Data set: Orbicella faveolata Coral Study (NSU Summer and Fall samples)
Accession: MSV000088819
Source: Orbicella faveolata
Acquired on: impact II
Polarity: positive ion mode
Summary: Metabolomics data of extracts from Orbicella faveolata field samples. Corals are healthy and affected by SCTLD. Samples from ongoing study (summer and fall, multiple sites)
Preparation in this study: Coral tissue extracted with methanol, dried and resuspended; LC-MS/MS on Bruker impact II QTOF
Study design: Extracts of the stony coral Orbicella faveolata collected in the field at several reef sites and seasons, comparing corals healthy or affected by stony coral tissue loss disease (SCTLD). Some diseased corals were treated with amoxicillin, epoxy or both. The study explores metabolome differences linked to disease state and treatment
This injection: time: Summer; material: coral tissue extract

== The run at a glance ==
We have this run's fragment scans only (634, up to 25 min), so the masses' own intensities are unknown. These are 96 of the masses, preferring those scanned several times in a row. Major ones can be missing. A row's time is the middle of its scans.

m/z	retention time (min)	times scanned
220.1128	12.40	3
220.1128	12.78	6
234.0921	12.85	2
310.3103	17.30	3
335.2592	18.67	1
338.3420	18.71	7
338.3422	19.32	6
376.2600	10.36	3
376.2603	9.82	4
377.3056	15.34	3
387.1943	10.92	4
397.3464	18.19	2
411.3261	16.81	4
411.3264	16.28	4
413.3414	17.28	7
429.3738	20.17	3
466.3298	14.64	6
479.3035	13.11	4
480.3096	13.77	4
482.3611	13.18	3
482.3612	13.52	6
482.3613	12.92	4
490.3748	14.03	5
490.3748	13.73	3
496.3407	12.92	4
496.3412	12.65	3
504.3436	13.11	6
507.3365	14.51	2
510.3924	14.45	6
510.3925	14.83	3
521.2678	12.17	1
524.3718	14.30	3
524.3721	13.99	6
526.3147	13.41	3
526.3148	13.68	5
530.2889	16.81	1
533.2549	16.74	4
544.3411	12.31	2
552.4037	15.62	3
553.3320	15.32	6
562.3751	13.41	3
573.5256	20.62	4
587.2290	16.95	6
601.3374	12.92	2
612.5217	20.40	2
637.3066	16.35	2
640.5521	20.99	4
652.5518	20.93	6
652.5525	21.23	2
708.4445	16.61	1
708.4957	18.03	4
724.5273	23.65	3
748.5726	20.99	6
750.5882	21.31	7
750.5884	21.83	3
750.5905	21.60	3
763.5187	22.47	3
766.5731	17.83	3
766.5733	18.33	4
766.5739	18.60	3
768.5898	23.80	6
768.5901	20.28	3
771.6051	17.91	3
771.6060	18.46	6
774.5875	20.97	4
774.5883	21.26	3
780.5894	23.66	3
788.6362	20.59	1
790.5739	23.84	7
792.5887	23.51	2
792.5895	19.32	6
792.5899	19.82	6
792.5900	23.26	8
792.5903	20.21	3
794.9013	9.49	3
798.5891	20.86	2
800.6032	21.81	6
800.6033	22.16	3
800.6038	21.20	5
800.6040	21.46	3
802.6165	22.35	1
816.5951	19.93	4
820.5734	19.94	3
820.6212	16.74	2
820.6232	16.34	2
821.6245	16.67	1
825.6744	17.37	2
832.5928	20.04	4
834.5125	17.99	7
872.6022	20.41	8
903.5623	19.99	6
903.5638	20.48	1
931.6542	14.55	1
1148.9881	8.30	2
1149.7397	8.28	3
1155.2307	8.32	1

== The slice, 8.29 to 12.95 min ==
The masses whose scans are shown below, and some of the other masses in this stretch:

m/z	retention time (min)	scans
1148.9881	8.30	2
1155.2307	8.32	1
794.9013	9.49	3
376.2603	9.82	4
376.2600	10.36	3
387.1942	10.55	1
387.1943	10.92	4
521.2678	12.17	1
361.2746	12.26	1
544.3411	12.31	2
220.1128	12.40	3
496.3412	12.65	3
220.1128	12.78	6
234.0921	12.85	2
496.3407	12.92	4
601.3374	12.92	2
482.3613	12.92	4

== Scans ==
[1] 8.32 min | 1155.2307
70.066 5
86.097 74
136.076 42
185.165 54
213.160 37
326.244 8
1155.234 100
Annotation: Fragments with one fitting formula: 86.097 C5H12N+, 70.066 C4H8N+. Possible markers: 86.097 (leucine or isoleucine immonium).

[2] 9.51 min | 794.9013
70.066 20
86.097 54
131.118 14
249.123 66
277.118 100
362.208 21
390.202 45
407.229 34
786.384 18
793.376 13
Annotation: Fragments with one fitting formula: 86.097 C5H12N+, 70.066 C4H8N+. Possible markers: 86.097 (leucine or isoleucine immonium), 70.066 (proline immonium).

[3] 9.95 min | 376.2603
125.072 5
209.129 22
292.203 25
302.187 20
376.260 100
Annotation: Likely CC(C)(C)C(=O)Nc1cc(NC(=O)C(C)(C)C)cc(NC(=O)C(C)(C)C)c1 (C21H33N3O3, [M+H]+). (p = 0.72). Likely class: Benzene and substituted derivatives.
Candidates for C21H33N3O3 [M+H]+, with the chance of each:
  CC(C)(C)C(=O)Nc1cc(NC(=O)C(C)(C)C)cc(NC(=O)C(C)(C)C)c1 0.72
  something else 0.28
Assigned peaks:
  125.072: C6H9N2O+
  209.129: C11H17N2O2+ (loss of C10H17NO)
  292.203: C16H26N3O2+ (loss of C5H8O)
  302.187: C17H24N3O2+ (loss of C4H10O)
  376.260: precursor

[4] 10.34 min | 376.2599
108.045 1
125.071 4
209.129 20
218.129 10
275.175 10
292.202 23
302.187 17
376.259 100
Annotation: Tentatively CC(C)(C)C(=O)Nc1cc(NC(=O)C(C)(C)C)cc(NC(=O)C(C)(C)C)c1 (C21H33N3O3, [M+H]+). (p = 0.68). Likely class: Benzene and substituted derivatives.
Candidates for C21H33N3O3 [M+H]+, with the chance of each:
  CC(C)(C)C(=O)Nc1cc(NC(=O)C(C)(C)C)cc(NC(=O)C(C)(C)C)c1 0.68
  something else 0.32
Assigned peaks:
  125.071: C6H9N2O+
  209.129: C11H17N2O2+ (loss of C10H17NO)
  218.129: C12H16N3O+ (loss of C9H18O2)
  275.175: C16H23N2O2+ (loss of C5H11NO)
  292.202: C16H26N3O2+ (loss of C5H8O)
  302.187: C17H24N3O2+ (loss of C4H10O)
  376.259: precursor

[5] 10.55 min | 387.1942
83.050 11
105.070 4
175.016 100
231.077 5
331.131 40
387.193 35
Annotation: Tentative composition C21H27N2O5+. This scan alone may not settle the call. Some main peaks are unassigned, so the spectrum may be mixed.

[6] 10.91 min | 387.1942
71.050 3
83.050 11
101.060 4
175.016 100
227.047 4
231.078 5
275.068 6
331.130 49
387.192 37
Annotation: Tentative composition C21H27N2O5+.

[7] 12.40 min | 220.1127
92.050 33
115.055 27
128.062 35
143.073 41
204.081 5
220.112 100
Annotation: Likely N-phenyl-2H-naphthalen-1-imine, C1=Cc2ccccc2C(=Nc2ccccc2)C1 (C16H13N, [M+H]+). (p = 0.72). Likely class: Naphthalenes.
Candidates for C16H13N [M+H]+, with the chance of each:
  N-phenyl-2H-naphthalen-1-imine, C1=Cc2ccccc2C(=Nc2ccccc2)C1 0.72
  N-phenyl-1H-naphthalen-2-imine, C1=Cc2ccccc2CC1=Nc1ccccc1 0.06
  something else 0.22
Assigned peaks:
  92.050: C6H6N+ (loss of C10H8)
  115.055: C9H7+ (loss of C7H7N)
  128.062: C10H8+•
  143.073: C10H9N+•
  204.081: C15H10N+ (loss of CH4)
  220.112: precursor

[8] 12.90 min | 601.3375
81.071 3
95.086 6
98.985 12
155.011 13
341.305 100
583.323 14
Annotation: Probably LPI 18:0, C27H53O12P, as [M+H]+. (p = 0.74).
Assigned peaks:
  95.086: C7H11+
  98.985: H4O4P+
  155.011: C3H8O5P+
  341.305: C21H41O3+
  583.323: C27H52O11P+ (loss of H2O)

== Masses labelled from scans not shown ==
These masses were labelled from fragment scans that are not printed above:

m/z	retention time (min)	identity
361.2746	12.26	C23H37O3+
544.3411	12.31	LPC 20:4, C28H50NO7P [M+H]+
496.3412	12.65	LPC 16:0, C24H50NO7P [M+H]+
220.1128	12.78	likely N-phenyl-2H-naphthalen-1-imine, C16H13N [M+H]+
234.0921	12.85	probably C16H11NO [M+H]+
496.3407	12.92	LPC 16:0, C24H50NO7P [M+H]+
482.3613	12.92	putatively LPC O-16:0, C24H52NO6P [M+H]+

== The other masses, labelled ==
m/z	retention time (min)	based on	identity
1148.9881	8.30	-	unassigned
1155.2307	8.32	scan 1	unassigned
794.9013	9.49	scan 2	unassigned
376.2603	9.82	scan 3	likely CC(C)(C)C(=O)Nc1cc(NC(=O)C(C)(C)C)cc(NC(=O)C(C)(C)C)c1, C21H33N3O3 [M+H]+, usually a lab contaminant
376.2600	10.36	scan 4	tentatively CC(C)(C)C(=O)Nc1cc(NC(=O)C(C)(C)C)cc(NC(=O)C(C)(C)C)c1, C21H33N3O3 [M+H]+, usually a lab contaminant
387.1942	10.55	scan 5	tentatively C21H27N2O5+ (the spectrum may be mixed)
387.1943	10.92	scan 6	tentatively C21H27N2O5+
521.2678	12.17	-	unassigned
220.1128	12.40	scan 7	likely N-phenyl-2H-naphthalen-1-imine, C16H13N [M+H]+
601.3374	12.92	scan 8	likely LPI 18:0, C27H53O12P [M+H]+